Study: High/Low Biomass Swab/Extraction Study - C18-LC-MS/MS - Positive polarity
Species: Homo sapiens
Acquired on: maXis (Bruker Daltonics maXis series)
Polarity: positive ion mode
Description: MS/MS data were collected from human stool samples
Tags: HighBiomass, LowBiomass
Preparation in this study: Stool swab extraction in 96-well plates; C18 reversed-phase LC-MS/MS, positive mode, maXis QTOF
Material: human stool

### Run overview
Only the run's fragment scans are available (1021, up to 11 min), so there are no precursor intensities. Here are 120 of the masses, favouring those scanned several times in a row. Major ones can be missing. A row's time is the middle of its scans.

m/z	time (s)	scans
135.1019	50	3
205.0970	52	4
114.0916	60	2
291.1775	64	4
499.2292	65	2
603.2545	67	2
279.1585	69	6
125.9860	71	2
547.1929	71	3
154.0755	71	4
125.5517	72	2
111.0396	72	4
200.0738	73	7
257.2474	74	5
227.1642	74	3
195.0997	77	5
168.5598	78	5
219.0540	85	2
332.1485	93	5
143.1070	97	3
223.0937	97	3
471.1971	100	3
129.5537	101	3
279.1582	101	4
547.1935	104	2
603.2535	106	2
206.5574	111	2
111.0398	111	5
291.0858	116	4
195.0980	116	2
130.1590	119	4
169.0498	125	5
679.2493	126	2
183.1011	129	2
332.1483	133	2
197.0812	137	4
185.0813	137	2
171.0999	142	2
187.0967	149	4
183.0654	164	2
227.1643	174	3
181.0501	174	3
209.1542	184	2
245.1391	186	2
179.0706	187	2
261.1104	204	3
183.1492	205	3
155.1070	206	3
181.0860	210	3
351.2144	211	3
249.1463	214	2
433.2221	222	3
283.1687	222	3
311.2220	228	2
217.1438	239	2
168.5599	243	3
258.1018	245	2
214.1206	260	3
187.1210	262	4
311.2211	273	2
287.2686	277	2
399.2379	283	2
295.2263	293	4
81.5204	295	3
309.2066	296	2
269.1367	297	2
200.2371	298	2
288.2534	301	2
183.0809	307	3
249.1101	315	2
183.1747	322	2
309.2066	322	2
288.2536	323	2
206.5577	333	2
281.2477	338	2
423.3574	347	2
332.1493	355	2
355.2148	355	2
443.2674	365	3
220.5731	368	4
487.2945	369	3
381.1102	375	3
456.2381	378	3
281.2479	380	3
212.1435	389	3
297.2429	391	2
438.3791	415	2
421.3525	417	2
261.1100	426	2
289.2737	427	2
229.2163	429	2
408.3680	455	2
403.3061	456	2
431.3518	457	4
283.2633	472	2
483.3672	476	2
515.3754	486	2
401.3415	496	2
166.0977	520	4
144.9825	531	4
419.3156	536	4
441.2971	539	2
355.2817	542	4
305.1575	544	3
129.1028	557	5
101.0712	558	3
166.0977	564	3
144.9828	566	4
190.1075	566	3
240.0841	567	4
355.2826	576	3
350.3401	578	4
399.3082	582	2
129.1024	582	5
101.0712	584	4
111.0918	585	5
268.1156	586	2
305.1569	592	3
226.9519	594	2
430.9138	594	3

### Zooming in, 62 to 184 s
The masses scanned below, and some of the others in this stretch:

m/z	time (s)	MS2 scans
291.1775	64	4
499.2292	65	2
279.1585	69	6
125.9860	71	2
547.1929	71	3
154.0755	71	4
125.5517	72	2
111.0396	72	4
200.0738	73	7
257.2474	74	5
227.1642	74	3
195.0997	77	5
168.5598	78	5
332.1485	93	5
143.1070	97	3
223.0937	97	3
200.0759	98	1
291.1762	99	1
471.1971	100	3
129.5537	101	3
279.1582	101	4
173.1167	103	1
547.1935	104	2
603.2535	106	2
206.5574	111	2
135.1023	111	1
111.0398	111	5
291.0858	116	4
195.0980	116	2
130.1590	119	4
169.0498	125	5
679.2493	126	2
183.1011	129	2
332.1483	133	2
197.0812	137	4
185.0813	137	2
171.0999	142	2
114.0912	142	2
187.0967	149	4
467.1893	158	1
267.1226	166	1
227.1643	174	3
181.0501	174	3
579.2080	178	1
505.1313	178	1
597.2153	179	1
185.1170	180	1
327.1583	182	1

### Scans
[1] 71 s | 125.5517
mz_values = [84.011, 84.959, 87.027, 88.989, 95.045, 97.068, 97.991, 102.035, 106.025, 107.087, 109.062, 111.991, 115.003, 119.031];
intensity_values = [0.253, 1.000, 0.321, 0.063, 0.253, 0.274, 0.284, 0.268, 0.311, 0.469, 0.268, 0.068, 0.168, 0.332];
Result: No confident match or formula.

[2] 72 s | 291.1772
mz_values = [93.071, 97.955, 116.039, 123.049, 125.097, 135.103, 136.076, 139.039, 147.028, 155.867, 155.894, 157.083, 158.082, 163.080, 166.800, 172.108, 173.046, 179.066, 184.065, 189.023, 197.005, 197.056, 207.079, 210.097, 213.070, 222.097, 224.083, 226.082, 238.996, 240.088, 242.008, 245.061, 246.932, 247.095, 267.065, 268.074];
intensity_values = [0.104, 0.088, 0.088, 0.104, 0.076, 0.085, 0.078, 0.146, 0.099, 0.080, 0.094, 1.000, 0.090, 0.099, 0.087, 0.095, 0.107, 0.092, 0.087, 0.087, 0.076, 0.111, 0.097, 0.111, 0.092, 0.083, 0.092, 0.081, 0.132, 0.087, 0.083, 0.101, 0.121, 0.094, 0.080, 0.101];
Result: Small ions: 125.097 C8H13O+, 93.071 C7H9+.

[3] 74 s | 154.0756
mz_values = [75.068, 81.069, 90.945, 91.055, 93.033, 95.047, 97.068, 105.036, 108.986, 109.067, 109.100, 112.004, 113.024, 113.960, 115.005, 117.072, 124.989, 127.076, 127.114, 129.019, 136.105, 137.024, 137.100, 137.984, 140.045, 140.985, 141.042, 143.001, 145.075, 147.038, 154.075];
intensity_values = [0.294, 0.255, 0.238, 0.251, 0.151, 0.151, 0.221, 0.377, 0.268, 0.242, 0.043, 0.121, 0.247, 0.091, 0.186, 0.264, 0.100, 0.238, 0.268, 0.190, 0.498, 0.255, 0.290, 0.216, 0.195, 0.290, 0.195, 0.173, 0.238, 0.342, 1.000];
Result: Small ions: 91.055 C7H7+.

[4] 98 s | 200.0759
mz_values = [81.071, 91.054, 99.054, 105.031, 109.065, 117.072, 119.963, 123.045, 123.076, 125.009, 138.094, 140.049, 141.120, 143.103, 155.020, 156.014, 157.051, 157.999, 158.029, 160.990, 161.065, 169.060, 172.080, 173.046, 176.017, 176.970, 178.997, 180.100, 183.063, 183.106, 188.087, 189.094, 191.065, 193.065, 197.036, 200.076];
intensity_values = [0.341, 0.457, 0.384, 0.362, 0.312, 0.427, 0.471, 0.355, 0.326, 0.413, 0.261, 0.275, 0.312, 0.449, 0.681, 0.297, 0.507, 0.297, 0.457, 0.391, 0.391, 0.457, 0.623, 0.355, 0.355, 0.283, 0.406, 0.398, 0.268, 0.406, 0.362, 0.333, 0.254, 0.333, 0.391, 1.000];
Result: Ion formula probably C9H14NO2S+. This scan alone may not settle the call. Much of the strong signal is not assigned to this ion.

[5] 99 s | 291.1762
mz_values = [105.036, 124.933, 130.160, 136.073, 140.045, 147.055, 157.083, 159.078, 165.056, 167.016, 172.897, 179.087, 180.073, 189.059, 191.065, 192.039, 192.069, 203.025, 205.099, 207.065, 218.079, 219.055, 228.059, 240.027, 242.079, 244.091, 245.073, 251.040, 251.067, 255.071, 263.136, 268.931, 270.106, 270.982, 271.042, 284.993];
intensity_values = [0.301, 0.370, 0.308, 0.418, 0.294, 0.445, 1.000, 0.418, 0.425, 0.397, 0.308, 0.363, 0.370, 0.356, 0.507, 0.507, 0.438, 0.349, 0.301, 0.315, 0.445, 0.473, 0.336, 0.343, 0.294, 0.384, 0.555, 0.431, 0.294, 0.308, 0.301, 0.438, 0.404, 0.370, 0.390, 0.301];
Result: Small ions: 140.045 C5H6N3O2+, 130.160 C8H20N+.

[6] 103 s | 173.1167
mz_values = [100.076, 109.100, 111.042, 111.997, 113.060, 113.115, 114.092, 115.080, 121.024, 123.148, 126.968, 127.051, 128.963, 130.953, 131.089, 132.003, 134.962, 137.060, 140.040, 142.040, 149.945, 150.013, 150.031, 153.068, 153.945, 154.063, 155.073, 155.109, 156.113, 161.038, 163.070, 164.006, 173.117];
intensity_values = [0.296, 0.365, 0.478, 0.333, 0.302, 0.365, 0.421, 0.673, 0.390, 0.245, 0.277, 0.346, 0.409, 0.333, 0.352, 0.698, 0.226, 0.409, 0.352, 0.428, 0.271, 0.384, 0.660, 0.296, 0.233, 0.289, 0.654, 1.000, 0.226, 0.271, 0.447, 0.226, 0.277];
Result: Ion formula probably C9H17O3+. This scan alone may not settle the call. Much of the strong signal is not assigned to this ion.

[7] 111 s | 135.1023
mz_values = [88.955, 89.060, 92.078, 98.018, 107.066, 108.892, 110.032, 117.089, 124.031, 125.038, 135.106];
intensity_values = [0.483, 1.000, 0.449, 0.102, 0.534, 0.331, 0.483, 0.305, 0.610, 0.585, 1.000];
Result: Precursor loses C2H6O to 89.060. Small ions: 89.060 C4H9O2+.

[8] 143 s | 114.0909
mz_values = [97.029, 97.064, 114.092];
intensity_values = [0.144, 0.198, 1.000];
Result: Ion formula C6H12NO+; adduct and structure open.
Peak assignments:
  97.064: C6H9O+ loss of NH3
  114.092: precursor

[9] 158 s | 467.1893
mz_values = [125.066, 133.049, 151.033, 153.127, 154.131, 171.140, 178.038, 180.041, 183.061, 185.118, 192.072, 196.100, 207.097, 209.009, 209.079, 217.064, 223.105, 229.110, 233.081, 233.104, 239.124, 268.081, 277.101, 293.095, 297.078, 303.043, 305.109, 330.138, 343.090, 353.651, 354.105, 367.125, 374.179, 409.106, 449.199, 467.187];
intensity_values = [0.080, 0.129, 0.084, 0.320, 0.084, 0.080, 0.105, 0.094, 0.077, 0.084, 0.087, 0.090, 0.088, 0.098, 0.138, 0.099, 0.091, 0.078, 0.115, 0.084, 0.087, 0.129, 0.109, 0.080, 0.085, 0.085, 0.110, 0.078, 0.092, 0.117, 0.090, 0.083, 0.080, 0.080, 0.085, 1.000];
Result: Ion formula probably C21H32NaO10+. This ion alone may not settle the call.

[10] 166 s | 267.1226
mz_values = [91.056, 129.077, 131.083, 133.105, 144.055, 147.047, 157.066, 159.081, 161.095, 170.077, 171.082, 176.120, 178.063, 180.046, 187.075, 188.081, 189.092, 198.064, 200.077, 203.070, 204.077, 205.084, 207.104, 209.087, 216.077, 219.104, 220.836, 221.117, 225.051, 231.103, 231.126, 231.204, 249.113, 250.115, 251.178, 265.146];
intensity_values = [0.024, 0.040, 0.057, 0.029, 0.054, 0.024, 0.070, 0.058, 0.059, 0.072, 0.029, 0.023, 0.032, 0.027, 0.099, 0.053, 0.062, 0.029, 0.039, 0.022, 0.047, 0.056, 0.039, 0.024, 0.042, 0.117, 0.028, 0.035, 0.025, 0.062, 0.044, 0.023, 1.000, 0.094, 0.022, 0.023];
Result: Likely formula C14H18O5 ([M+H]+, ion C14H19O5+).
Peak assignments:
  157.066: C11H9O+
  159.081: C11H11O+ loss of C3H8O4
  187.075: C12H11O2+
  189.092: C12H13O2+ loss of C2H6O3
  205.084: C12H13O3+ loss of C2H6O2
  219.104: C13H15O3+ loss of CH4O2
  231.103: C14H15O3+ loss of 2 H2O
  249.113: C14H17O4+ loss of H2O

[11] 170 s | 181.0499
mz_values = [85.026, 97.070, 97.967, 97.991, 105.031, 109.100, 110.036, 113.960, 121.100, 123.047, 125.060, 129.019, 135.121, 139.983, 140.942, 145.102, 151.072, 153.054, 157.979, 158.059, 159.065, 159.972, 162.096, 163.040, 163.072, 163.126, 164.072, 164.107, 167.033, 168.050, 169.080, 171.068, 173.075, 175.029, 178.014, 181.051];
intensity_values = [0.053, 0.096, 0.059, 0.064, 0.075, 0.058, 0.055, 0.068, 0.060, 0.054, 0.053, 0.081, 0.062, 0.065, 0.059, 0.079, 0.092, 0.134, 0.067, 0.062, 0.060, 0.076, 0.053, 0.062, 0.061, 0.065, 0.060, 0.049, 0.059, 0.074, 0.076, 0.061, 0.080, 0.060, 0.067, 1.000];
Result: Ion formula probably C9H9O4+.

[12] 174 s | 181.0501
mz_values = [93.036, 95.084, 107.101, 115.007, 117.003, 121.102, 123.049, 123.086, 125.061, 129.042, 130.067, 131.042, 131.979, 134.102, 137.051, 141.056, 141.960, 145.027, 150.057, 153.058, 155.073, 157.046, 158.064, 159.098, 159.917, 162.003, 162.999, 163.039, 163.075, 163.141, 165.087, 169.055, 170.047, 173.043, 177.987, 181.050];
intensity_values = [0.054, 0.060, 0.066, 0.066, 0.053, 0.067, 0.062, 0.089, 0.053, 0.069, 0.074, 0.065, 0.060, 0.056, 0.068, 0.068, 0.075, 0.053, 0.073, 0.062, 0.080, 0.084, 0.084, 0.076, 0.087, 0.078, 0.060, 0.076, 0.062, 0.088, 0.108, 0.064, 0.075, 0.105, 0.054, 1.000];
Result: Ion formula probably C9H9O4+. This scan alone may not settle the call.

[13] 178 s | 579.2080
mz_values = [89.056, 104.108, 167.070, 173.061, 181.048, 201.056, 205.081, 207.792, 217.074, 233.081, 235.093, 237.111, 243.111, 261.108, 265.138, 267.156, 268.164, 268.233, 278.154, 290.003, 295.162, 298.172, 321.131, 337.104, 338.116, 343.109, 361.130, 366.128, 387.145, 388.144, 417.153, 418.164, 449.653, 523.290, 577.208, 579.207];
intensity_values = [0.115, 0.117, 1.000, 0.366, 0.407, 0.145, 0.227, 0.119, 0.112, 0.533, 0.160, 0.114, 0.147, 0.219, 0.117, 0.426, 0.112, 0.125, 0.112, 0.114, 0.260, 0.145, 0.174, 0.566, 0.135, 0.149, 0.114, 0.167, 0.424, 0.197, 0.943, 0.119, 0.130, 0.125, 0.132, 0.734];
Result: Precursor loses C6H10O5 to 417.153. Small ions: 104.108 C5H14NO+.

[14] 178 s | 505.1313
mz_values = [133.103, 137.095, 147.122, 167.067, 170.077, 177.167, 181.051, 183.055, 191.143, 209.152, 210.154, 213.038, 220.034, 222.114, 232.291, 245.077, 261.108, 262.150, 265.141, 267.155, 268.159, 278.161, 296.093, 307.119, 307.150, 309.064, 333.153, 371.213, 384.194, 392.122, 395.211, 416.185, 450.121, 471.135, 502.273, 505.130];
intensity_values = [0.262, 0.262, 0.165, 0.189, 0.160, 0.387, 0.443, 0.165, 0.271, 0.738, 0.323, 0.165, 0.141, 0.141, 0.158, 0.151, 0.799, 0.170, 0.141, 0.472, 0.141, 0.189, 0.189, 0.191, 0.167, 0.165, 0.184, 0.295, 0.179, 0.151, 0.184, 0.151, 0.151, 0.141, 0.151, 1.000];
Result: Ion formula probably C22H26NaO12+. This ion alone may not settle the call.

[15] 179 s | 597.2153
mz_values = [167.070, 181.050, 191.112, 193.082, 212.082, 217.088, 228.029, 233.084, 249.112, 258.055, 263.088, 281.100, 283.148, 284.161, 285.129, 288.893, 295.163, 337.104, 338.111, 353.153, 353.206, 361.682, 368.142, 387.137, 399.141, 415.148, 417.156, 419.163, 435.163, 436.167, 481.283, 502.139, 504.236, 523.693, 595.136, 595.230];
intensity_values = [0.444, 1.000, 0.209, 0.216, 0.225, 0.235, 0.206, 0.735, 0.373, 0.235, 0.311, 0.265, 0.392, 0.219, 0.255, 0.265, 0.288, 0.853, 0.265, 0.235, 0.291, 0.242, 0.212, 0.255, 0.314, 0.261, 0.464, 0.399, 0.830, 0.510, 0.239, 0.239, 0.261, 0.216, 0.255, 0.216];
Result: Ion formula probably C28H37O14+. This scan alone may not settle the call.
Ranked candidates for C28H36O14 [M+H]+:
  COc1cc(C(=O)C2COC(c3cc(OC)c(OC4OC(CO)C(O)C(O)C4O)c(OC)c3)C2CO)cc(OC)c1O 5%
  COc1cc(C(=O)C2COC(c3cc(OC)c(O)c(OC)c3)C2COC2OC(CO)C(O)C(O)C2O)cc(OC)c1O 3%
  COc1cc(C2OCC(C(=O)c3c(OC)cc(OC4OC(CO)C(O)C(O)C4O)cc3OC)C2CO)cc(OC)c1O 3%
  none of these 89%
Peak assignments:
  167.070: C9H11O3+
  181.050: C9H9O4+
  217.088: C13H13O3+
  249.112: C14H17O4+
  263.088: C21H11+
  281.100: C14H17O6+
  283.148: C22H19+
  285.129: C21H17O+
  353.153: C25H21O2+
  399.141: C22H23O7+ loss of C6H14O7
  415.148: C15H27O13+ loss of C13H10O
  417.156: C22H25O8+ loss of C6H12O6
  435.163: C22H27O9+ loss of C6H10O5

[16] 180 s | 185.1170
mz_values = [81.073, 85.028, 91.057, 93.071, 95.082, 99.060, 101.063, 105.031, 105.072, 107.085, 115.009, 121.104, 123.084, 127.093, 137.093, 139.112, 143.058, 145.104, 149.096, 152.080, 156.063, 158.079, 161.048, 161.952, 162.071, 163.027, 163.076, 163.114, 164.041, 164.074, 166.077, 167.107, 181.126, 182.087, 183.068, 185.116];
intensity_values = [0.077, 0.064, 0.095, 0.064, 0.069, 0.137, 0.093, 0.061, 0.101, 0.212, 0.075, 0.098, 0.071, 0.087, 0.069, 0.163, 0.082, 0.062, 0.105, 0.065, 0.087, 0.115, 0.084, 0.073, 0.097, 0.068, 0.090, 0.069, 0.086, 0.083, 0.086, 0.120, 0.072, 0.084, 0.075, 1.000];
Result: Ion formula C10H17O3+; adduct and structure open.

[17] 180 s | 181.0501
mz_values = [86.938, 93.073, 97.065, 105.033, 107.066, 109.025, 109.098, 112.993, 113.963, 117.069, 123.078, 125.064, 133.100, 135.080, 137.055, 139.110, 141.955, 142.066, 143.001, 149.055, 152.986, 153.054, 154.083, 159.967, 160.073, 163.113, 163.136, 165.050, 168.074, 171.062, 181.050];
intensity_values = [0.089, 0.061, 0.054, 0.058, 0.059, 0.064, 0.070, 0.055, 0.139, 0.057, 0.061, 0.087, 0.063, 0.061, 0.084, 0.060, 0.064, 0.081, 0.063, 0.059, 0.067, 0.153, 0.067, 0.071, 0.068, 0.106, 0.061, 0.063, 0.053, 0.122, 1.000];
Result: Ion formula probably C9H9O4+.

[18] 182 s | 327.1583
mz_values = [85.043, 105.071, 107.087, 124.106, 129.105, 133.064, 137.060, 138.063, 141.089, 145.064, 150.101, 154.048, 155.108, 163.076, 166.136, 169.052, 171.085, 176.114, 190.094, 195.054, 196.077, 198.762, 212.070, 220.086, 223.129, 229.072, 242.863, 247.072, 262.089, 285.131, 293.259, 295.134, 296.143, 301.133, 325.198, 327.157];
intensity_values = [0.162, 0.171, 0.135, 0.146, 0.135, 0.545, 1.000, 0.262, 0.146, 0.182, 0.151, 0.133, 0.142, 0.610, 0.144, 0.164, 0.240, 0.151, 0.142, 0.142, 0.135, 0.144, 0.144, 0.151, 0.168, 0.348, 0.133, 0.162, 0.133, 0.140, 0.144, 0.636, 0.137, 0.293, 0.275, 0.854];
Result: Ion formula probably C20H23O4+.

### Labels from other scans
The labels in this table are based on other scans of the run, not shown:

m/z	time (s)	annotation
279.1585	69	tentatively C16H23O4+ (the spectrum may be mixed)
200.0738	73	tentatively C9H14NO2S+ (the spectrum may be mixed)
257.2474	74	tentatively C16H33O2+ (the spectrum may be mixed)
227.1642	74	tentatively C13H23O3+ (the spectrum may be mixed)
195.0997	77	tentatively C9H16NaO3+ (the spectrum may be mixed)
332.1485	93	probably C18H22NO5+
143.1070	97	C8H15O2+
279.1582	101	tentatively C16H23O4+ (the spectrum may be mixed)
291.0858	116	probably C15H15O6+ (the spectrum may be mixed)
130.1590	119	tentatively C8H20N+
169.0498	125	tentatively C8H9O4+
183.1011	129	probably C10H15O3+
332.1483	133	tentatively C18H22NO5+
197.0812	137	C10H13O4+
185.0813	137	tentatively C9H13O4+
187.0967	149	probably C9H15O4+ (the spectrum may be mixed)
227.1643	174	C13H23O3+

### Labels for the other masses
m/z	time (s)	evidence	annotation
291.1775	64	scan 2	not assigned
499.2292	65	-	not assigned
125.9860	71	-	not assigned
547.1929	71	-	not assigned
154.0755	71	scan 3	not assigned
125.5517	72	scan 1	not assigned
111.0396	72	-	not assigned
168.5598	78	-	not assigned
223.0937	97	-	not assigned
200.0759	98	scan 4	tentatively C9H14NO2S+ (the spectrum may be mixed)
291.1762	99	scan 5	not assigned
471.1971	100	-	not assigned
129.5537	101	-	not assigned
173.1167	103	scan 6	tentatively C9H17O3+ (the spectrum may be mixed)
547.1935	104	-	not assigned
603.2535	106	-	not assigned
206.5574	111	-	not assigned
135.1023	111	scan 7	not assigned
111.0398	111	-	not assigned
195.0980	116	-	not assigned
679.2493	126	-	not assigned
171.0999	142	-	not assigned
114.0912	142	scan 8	C6H12NO+
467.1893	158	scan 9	tentatively C21H32NaO10+
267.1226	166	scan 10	probably C14H18O5 [M+H]+
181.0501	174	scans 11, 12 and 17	tentatively C9H9O4+
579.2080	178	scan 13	not assigned
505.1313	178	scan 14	tentatively C22H26NaO12+
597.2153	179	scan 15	tentatively C28H37O14+
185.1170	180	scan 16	probably C10H17O3+
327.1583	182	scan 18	tentatively C20H23O4+